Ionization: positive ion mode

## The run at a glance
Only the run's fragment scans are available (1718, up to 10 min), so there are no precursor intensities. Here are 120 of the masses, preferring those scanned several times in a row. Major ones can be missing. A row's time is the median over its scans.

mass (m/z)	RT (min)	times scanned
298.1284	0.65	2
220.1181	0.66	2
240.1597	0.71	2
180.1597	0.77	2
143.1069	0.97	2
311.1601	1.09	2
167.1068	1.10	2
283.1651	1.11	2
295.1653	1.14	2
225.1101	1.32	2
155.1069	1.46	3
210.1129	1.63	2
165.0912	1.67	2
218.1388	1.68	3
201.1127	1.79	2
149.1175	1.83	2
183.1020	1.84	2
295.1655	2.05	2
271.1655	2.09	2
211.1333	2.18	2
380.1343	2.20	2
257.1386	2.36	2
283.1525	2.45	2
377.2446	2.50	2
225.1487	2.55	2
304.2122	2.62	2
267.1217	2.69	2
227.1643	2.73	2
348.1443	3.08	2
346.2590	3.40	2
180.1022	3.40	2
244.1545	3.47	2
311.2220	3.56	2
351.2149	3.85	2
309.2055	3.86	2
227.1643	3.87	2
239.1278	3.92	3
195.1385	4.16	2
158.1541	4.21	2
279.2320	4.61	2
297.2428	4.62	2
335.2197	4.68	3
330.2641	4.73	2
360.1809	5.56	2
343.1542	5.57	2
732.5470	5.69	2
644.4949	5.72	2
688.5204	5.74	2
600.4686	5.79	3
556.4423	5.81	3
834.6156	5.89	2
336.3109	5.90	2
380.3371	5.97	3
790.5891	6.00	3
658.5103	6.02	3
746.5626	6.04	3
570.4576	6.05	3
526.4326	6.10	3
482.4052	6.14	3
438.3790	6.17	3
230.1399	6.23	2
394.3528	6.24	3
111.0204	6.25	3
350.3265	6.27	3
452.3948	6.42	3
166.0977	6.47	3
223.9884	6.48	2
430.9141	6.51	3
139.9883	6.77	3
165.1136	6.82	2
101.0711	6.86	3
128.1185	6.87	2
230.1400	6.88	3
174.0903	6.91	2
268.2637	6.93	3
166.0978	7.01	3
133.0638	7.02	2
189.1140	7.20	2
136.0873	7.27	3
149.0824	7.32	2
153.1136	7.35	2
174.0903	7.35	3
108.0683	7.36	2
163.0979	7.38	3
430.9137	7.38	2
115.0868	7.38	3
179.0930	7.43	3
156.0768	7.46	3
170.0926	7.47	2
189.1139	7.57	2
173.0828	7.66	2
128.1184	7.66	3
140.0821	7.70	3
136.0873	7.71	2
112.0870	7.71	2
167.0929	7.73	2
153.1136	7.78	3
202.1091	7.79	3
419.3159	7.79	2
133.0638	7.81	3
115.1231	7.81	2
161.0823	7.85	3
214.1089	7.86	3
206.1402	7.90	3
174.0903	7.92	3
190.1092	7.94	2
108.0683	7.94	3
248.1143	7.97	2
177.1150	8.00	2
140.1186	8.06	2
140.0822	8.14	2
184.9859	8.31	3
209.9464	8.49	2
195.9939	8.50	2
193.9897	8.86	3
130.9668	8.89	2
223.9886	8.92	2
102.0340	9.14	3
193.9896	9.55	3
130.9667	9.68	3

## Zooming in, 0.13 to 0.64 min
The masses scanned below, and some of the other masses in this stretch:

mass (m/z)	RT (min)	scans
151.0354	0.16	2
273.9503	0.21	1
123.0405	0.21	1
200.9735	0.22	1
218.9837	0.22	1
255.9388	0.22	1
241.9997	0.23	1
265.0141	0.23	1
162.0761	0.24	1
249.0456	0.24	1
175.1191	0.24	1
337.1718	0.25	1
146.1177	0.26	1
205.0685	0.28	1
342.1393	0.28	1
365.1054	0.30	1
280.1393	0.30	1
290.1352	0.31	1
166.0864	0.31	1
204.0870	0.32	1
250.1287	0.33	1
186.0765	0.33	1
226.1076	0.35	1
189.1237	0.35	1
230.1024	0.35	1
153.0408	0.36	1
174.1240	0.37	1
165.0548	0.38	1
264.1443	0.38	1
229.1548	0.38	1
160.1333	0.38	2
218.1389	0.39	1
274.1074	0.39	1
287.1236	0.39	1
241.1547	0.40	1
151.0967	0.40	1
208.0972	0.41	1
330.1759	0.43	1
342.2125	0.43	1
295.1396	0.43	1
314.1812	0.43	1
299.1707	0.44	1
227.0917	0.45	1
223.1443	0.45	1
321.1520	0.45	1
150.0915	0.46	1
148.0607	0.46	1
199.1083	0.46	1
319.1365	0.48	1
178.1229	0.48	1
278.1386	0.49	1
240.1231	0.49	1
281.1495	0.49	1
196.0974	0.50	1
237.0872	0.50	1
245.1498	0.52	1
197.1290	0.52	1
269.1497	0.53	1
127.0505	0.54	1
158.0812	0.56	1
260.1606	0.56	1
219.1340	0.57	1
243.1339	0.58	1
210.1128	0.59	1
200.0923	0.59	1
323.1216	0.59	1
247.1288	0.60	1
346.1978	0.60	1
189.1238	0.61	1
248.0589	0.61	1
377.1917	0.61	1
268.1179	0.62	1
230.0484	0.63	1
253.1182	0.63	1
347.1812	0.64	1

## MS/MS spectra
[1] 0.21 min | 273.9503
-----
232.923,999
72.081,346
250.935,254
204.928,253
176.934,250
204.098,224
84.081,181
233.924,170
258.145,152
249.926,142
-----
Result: Likely inorganic or metal-containing ion. Estimated probability 0.80.

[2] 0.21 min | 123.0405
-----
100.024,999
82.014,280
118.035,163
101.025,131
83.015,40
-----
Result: Probably not a sample metabolite as such: magnesium adduct ion, MgC4H7N2O+. Estimated probability 0.89.

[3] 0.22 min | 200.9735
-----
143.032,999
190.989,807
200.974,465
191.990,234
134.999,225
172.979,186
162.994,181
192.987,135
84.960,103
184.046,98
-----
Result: Probably not a sample metabolite as such: calcium adduct ion, CaC8H3NO3+. A better scan would help confirm this. Estimated probability 0.91.

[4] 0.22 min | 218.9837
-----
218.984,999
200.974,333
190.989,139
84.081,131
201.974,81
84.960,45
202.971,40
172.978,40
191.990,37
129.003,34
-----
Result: Ion formula probably C7H4N2NaO3S+. This spectrum alone may not be enough to confirm it. Estimated probability 0.69.
Peaks:
190.989 C6H4N2NaO2S+ (CO lost)
218.984 C7H4N2NaO3S+ precursor

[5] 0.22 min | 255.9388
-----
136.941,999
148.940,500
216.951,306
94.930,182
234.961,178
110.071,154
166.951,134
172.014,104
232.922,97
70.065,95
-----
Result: Likely inorganic or metal-containing ion. Estimated probability 0.80.

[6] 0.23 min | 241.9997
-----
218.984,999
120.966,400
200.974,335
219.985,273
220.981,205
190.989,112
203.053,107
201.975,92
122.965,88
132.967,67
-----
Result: Likely inorganic or metal-containing ion. Estimated probability 0.80.

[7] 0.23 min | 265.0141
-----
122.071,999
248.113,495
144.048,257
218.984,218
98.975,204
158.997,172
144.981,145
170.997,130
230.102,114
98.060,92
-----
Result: Low-mass fragments fit 98.060 C5H8NO+.

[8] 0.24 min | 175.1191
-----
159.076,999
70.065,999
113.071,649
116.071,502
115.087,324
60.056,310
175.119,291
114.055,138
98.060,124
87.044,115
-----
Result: [M+H]+ of C6H14N4O2: Arginine, NC(N)=NCCCC(N)C(=O)O. Estimated probability 0.90.
Candidates for C6H14N4O2 [M+H]+, with the chance of each:
Arginine, NC(N)=NCCCC(N)C(=O)O, p=0.90
not listed, p=0.10
Peaks:
70.065 C4H8N+
87.044 C4H7O2+ (C2H8N4 lost)
98.060 C5H8NO+ (CH7N3O lost)
113.071 C5H9N2O+ (CH6N2O lost)
114.055 C5H8NO2+ (CH7N3 lost)
115.087 C5H11N2O+ (CH4N2O lost)
116.071 C5H10NO2+ (*CCCC(N)C(=O)O)
175.119 C6H15N4O2+ precursor

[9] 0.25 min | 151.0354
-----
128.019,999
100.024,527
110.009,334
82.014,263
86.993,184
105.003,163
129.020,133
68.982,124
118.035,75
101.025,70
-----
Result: Probably not a sample metabolite as such: magnesium adduct ion, MgC5H7N2O2+. Estimated probability 0.79.

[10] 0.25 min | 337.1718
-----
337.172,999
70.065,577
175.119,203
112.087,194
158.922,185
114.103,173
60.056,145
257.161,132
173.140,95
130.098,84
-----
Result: Likely formula C12H24N4O7 ([M+H]+, ion C12H25N4O7+). Estimated probability 0.99.
Peaks:
70.065 C4H8N+
112.087 C5H10N3+
114.103 C5H12N3+
130.098 C5H12N3O+
173.140 C7H17N4O+
175.119 C6H15N4O2+
257.161 C11H21N4O3+ (CH4O4 lost)
337.172 C12H25N4O7+ precursor

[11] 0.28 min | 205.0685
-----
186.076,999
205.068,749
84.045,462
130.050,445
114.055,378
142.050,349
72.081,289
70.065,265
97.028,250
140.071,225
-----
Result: Low-mass fragments fit 140.071 C7H10NO2+, 130.050 C5H8NO3+, 114.055 C5H8NO2+, 84.045 C4H6NO+, 70.065 C4H8N+. Possible markers: 84.045 (glutamate or glutamine fragment), 70.065 (proline immonium).

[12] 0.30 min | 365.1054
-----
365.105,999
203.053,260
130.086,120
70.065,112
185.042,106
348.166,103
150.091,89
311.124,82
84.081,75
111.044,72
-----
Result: Losses from the precursor: C6H10O5 to 203.053, C6H12O6 to 185.042. Low-mass fragments fit 150.091 C9H12NO+, 130.086 C6H12NO2+, 111.044 C6H7O2+, 84.081 C5H10N+, 70.065 C4H8N+. Possible markers: 84.081 (lysine or pipecolate immonium), 70.065 (proline immonium).

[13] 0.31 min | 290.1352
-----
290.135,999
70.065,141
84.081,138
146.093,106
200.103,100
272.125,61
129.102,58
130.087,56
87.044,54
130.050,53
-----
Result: Likely formula C11H19N3O6 ([M+H]+, ion C11H20N3O6+). Estimated probability 0.74.
Peaks:
70.065 C4H8N+
84.081 C5H10N+
87.044 C4H7O2+
129.102 C6H13N2O+
130.050 C5H8NO3+
130.087 C6H12NO2+
146.093 C5H12N3O2+
200.103 C8H14N3O3+ (C3H6O3 lost)
272.125 C11H18N3O5+ (H2O lost)
290.135 C11H20N3O6+ precursor

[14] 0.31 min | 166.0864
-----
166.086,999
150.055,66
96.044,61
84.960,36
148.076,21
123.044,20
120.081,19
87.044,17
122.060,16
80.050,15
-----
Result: Likely formula C9H11NO2 ([M+H]+, ion C9H12NO2+). Estimated probability 0.73.
Candidates for C9H11NO2 [M+H]+, with the chance of each:
4-(Dimethylamino)benzoic acid, CN(C)c1ccc(C(=O)O)cc1, p=0.17
not listed, p=0.83
Peaks:
80.050 C5H6N+ (C4H6O2 lost)
87.044 C4H7O2+ (C5H5N lost)
96.044 C5H6NO+ (C4H6O lost)
120.081 C8H10N+ (CH2O2 lost)
122.060 C7H8NO+ (C2H4O lost)
123.044 C7H7O2+ (C2H5N lost)
148.076 C9H10NO+ (H2O lost)
150.055 C8H8NO2+ (CH4 lost)
166.086 C9H12NO2+ precursor

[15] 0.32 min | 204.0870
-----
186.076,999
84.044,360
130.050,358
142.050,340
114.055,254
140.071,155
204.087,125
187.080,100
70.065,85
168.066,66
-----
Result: Likely formula C8H13NO5 ([M+H]+, ion C8H14NO5+). Estimated probability 0.84. Likely class: Carboxylic acids and derivatives.
Peaks:
70.065 C4H8N+
84.044 C4H6NO+
114.055 C5H8NO2+ (C3H6O3 lost)
130.050 C5H8NO3+ (C3H6O2 lost)
140.071 C7H10NO2+ (CH2O2 + H2O lost)
142.050 C6H8NO3+ (C2H6O2 lost)
168.066 C8H10NO3+ (2 H2O lost)
186.076 C8H12NO4+ (H2O lost)
204.087 C8H14NO5+ precursor

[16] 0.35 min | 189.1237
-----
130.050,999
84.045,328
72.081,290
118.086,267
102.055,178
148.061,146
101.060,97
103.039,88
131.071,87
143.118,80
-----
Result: Likely formula C8H16N2O3 ([M+H]+, ion C8H17N2O3+). Estimated probability 0.75.
Peaks:
72.081 C4H10N+
84.045 C4H6NO+
101.060 C5H9O2+ (C3H8N2O lost)
102.055 C4H8NO2+ (C4H9NO lost)
103.039 C4H7O3+ (C4H10N2 lost)
118.086 C5H12NO2+ (C3H5NO lost)
130.050 C5H8NO3+ (C3H9N lost)
131.071 C6H11O3+ (C2H6N2 lost)
143.118 C7H15N2O+ (CH2O2 lost)

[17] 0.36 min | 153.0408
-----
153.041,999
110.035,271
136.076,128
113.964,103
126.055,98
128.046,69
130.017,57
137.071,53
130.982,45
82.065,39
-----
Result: Likely formula C5H4N4O2 ([M+H]+, ion C5H5N4O2+).

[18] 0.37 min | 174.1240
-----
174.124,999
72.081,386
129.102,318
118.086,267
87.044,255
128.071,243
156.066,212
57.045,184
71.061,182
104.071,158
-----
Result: Likely formula C7H15N3O2 ([M+H]+, ion C7H16N3O2+). Estimated probability 0.81. Likely class: Carboxylic acids and derivatives.
Candidates for C7H15N3O2 [M+H]+, with the chance of each:
CN=C(N)NC(C(=O)O)C(C)C (in silico), p=0.05
CN=C(NC)NCCCC(=O)O (in silico), p=0.04
NIO, CC(=N)NCCCC(N)C(=O)O, p=0.04
not listed, p=0.87
Peaks:
57.045 C2H5N2+
71.061 C3H7N2+
72.081 C4H10N+
87.044 C4H7O2+ (C3H9N3 lost)
104.071 C4H10NO2+ (C3H6N2 lost)
118.086 C5H12NO2+ (C2H4N2 lost)
128.071 C6H10NO2+ (CH6N2 lost)
129.102 C6H13N2O+ (CH3NO lost)
174.124 C7H16N3O2+ precursor

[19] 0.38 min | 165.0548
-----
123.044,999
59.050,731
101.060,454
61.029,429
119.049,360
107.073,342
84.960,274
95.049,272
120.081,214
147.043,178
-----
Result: The ion is best explained as C9H9O3+.
Peaks:
61.029 C2H5O2+
95.049 C6H7O+ (C3H2O2 lost)
119.049 C8H7O+ (CH2O2 lost)
123.044 C7H7O2+ (C2H2O lost)
147.043 C9H7O2+ (H2O lost)

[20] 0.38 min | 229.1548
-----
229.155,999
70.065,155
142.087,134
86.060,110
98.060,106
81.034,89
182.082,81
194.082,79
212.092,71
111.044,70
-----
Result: Ion formula probably C11H21N2O3+. Estimated probability 0.59.
Peaks:
70.065 C4H8N+
81.034 C5H5O+
86.060 C4H8NO+
98.060 C5H8NO+
111.044 C6H7O2+
142.087 C7H12NO2+ (C4H9NO lost)
229.155 C11H21N2O3+ precursor

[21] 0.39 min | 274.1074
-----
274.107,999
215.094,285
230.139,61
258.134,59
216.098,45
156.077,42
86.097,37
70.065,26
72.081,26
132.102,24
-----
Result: Ranked ion formulas (unconfirmed): C15H16NO4+ 0.54. The first would be C15H15NO4 as [M+H]+. Under C15H16NO4+: fragments: 72.081 C4H10N+, 70.065 C4H8N+.

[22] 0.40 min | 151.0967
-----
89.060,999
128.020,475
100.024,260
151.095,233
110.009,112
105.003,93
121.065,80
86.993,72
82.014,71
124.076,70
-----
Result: Likely Triethylene glycol, OCCOCCOCCO (C6H14O4, [M+H]+). Estimated probability 0.77. Likely class: Organooxygen compounds.
Candidates for C6H14O4 [M+H]+, with the chance of each:
Triethylene glycol, OCCOCCOCCO, p=0.77
not listed, p=0.23
Peaks:
89.060 C4H9O2+ (*CCOCCO)

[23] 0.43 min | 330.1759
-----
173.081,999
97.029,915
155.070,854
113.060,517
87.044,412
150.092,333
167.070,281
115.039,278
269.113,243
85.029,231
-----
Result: The ion is C12H28NO9+. Estimated probability 0.94.
Peaks:
85.029 C4H5O2+
87.044 C4H7O2+
97.029 C5H5O2+
113.060 C6H9O2+
115.039 C5H7O3+
150.092 C9H12NO+
155.070 C8H11O3+
167.070 C9H11O3+
173.081 C8H13O4+

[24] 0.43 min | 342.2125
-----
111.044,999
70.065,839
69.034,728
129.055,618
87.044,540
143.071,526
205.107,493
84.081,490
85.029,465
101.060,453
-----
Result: Ranked ion formulas (unconfirmed): C14H32NO8+ 0.67. Under C14H32NO8+: peaks explained: 143.071 C7H11O3+, 129.055 C6H9O3+, 111.044 C6H7O2+, 101.060 C5H9O2+, 87.044 C4H7O2+, 85.029 C4H5O2+, 69.034 C4H5O+.

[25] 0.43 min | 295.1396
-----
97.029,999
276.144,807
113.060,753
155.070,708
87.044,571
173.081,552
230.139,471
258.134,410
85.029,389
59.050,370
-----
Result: Low-mass fragments fit 173.081 C8H13O4+, 113.060 C6H9O2+, 87.044 C4H7O2+, 85.029 C4H5O2+, 59.050 C3H7O+.

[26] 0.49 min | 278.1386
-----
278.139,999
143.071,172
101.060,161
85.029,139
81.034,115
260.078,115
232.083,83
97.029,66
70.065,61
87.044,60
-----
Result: The ion is C15H20NO4+. Estimated probability 0.93.
Peaks:
70.065 C4H8N+
81.034 C5H5O+
85.029 C4H5O2+
87.044 C4H7O2+
97.029 C5H5O2+
101.060 C5H9O2+
143.071 C7H11O3+
278.139 C15H20NO4+ precursor

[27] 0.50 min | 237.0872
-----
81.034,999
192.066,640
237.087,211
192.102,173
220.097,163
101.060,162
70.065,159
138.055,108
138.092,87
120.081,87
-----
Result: Ion formula probably C11H13N2O4+. Estimated probability 0.63.
Peaks:
70.065 C4H8N+
81.034 C5H5O+
101.060 C5H9O2+
120.081 C8H10N+
138.055 C7H8NO2+ (C4H5NO2 lost)
138.092 C8H12NO+ (C3HNO3 lost)
192.066 C10H10NO3+ (CH3NO lost)
237.087 C11H13N2O4+ precursor

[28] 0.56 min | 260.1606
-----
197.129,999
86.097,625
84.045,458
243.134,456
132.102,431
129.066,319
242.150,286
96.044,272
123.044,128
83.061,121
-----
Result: Likely formula C11H21N3O4 ([M+H]+, ion C11H22N3O4+). Estimated probability 0.96.
Candidates for C11H21N3O4 [M+H]+, with the chance of each:
Gln-Ile, CCC(C)C(NC(=O)C(N)CCC(N)=O)C(=O)O, p=0.10
Gln-Leu, CC(C)CC(NC(=O)C(N)CCC(N)=O)C(=O)O, p=0.06
not listed, p=0.84
Peaks:
83.061 C4H7N2+
84.045 C4H6NO+
86.097 C5H12N+
96.044 C5H6NO+
123.044 C7H7O2+
129.066 C5H9N2O2+
132.102 C6H14NO2+
197.129 C10H17N2O2+ (CH5NO2 lost)
242.150 C11H20N3O3+ (H2O lost)
243.134 C11H19N2O4+ (NH3 lost)

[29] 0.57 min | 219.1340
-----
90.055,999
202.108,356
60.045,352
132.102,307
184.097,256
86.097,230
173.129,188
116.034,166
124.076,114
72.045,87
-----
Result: Likely formula C9H18N2O4 ([M+H]+, ion C9H19N2O4+). Estimated probability 0.96. Likely class: Carboxylic acids and derivatives.
Candidates for C9H18N2O4 [M+H]+, with the chance of each:
Pantothenamide, CC(C)(CO)C(O)C(=O)NCCC(N)=O, p=0.47
CC(C)(CN)C(O)C(=O)NCCC(=O)O, p=0.04
not listed, p=0.49
Peaks:
60.045 C2H6NO+
72.045 C3H6NO+
86.097 C5H12N+
90.055 C3H8NO2+
116.034 C4H6NO3+
124.076 C7H10NO+
132.102 C6H14NO2+ (C3H5NO2 lost)
173.129 C8H17N2O2+ (CH2O2 lost)
184.097 C9H14NO3+ (H2O + NH3 lost)
202.108 C9H16NO4+ (NH3 lost)

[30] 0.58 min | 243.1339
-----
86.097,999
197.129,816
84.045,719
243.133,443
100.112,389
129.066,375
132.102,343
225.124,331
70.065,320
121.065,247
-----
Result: Elutes with scan 28, and together they fit one molecule, C11H21N3O4, as [M+H]+ there and [M+H-NH3]+ here. So this ion is probably C11H19N2O4+.
Peaks:
70.065 C4H8N+
84.045 C4H6NO+
86.097 C5H12N+
100.112 C6H14N+
121.065 C8H9O+
129.066 C5H9N2O2+
132.102 C6H14NO2+
197.129 C10H17N2O2+ (CH2O2 lost)
225.124 C11H17N2O3+ (H2O lost)
243.133 C11H19N2O4+ precursor

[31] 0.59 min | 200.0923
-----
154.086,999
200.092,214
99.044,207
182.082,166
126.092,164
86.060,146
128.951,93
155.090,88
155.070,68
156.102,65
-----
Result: Ion formula probably C9H14NO4+. Estimated probability 0.89.
Peaks:
86.060 C4H8NO+
99.044 C5H7O2+
126.092 C7H12NO+ (C2H2O3 lost)
154.086 C8H12NO2+ (CH2O2 lost)
155.070 C8H11O3+ (CH3NO lost)
156.102 C8H14NO2+ (CO2 lost)
182.082 C9H12NO3+ (H2O lost)
200.092 C9H14NO4+ precursor

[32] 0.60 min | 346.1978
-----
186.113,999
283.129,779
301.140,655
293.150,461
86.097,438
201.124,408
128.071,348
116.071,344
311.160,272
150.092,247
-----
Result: The ion is C15H28N3O6+. Estimated probability 0.91.
Peaks:
86.097 C5H12N+
116.071 C5H10NO2+
128.071 C6H10NO2+
150.092 C9H12NO+
186.113 C9H16NO3+
201.124 C9H17N2O3+
283.129 C13H19N2O5+
293.150 C15H21N2O4+ (2 H2O + NH3 lost)
301.140 C13H21N2O6+ (C2H7N lost)
311.160 C15H23N2O5+ (H2O + NH3 lost)

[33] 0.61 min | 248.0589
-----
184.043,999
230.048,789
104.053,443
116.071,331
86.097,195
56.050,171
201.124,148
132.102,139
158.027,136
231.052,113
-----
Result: Likely formula C9H13NO5S ([M+H]+, ion C9H14NO5S+). Estimated probability 0.91. Likely class: Carboxylic acids and derivatives.
Candidates for C9H13NO5S [M+H]+, with the chance of each:
CSCCC(NC(=O)C=CC(=O)O)C(=O)O, p=0.33
C=C(C(=O)O)C(=O)NC(CCSC)C(=O)O (in silico), p=0.04
not listed, p=0.63
Peaks:
56.050 C3H6N+
86.097 C5H12N+
104.053 C4H10NS+
116.071 C5H10NO2+
132.102 C6H14NO2+
158.027 C6H8NO2S+ (C3H6O3 lost)
184.043 C8H10NO2S+ (CH2O2 + H2O lost)
230.048 C9H12NO4S+ (H2O lost)

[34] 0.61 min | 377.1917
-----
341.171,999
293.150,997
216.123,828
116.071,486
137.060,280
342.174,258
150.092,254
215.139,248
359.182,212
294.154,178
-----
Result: Likely formula C16H28N2O8 ([M+H]+, ion C16H29N2O8+). Estimated probability 0.88. Likely class: Carboxylic acids and derivatives.
Candidates for C16H28N2O8 [M+H]+, with the chance of each:
CC(C)C(NCC(=O)C(O)C(O)C(O)CO)C(=O)N1CCCC1C(=O)O (in silico), p=0.09
CC(C)C(NCC1(O)OC(CO)C(O)C1O)C(=O)N1CCCC1C(=O)O (in silico), p=0.05
not listed, p=0.86
Peaks:
116.071 C5H10NO2+
137.060 C8H9O2+
150.092 C9H12NO+
215.139 C10H19N2O3+
216.123 C10H18NO4+
293.150 C15H21N2O4+
341.171 C16H25N2O6+ (2 H2O lost)
359.182 C16H27N2O7+ (H2O lost)

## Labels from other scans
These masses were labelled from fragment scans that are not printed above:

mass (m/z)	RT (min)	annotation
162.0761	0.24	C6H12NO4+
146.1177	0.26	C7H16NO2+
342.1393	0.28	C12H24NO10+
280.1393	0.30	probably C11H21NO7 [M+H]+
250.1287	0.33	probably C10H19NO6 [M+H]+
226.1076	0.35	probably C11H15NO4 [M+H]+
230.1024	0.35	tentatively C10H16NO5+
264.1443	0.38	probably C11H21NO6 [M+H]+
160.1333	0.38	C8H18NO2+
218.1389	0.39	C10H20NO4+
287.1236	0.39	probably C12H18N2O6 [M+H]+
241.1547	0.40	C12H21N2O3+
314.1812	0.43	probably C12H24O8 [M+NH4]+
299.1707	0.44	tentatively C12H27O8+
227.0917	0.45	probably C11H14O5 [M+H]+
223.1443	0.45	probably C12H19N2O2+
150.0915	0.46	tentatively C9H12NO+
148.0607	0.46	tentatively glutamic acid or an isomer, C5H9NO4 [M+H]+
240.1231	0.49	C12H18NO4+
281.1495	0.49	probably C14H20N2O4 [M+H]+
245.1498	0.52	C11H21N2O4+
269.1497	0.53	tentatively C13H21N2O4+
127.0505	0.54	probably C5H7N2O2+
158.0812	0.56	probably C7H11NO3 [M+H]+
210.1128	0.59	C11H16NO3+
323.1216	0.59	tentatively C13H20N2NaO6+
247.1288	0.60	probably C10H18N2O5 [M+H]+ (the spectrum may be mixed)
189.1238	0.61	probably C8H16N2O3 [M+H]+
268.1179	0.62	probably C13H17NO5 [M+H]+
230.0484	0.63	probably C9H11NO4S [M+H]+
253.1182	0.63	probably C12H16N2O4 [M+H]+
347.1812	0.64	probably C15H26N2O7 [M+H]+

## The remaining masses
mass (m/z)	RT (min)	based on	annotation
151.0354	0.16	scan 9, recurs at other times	probably a magnesium adduct ion (perhaps background, or a peak's tail)
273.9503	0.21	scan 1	probably an inorganic or metal-containing ion
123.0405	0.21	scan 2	probably a magnesium adduct ion
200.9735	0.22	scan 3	probably a calcium adduct ion
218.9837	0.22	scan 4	tentatively C7H4N2NaO3S+
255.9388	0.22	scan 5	probably an inorganic or metal-containing ion
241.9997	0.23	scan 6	probably an inorganic or metal-containing ion
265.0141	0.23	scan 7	not assigned
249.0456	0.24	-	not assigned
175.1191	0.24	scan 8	Arginine, C6H14N4O2 [M+H]+
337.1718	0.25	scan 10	probably C12H24N4O7 [M+H]+
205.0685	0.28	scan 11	not assigned
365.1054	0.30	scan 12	not assigned
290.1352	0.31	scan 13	probably C11H19N3O6 [M+H]+
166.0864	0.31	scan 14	probably C9H11NO2 [M+H]+
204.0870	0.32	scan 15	probably C8H13NO5 [M+H]+
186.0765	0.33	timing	probably [M+H-H2O]+ of the molecule that gives 204.0870 (C8H13NO5)
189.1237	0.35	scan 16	probably C8H16N2O3 [M+H]+
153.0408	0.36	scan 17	probably C5H4N4O2 [M+H]+
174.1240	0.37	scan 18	probably C7H15N3O2 [M+H]+
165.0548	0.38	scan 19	C9H9O3+
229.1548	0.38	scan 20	tentatively C11H21N2O3+
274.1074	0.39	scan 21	not assigned
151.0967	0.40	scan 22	likely Triethylene glycol, C6H14O4 [M+H]+, usually a lab contaminant
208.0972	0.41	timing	probably [M+H-H2O]+ of the molecule that gives 226.1076 (C11H15NO4)
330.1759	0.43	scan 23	C12H28NO9+
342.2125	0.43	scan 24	not assigned
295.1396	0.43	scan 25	not assigned
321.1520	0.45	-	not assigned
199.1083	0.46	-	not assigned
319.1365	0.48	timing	probably [M+Na]+ of the molecule that gives 314.1812 (C12H24O8)
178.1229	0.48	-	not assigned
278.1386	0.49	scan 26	C15H20NO4+
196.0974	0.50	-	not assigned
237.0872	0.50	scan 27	tentatively C11H13N2O4+
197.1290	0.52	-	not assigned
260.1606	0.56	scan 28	probably C11H21N3O4 [M+H]+
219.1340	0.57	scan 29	probably C9H18N2O4 [M+H]+
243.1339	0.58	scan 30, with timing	probably [M+H-NH3]+ of the molecule that gives 260.1606 (C11H21N3O4)
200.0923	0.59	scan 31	tentatively C9H14NO4+
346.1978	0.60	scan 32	C15H28N3O6+
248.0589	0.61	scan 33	probably C9H13NO5S [M+H]+
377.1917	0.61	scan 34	probably C16H28N2O8 [M+H]+

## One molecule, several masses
- At 0.32 min, 2 masses probably come from one molecule, C8H13NO5: 204.0870 [M+H]+ and 186.0765 [M+H-H2O]+.
- At 0.35 min, 2 masses probably come from one molecule, C11H15NO4: 226.1076 [M+H]+ and 208.0972 [M+H-H2O]+.
- At 0.43 min, 2 masses probably come from one molecule, C12H24O8: 314.1812 [M+NH4]+ and 319.1365 [M+Na]+.
- At 0.56 min, 2 masses probably come from one molecule, C11H21N3O4: 260.1606 [M+H]+ and 243.1339 [M+H-NH3]+.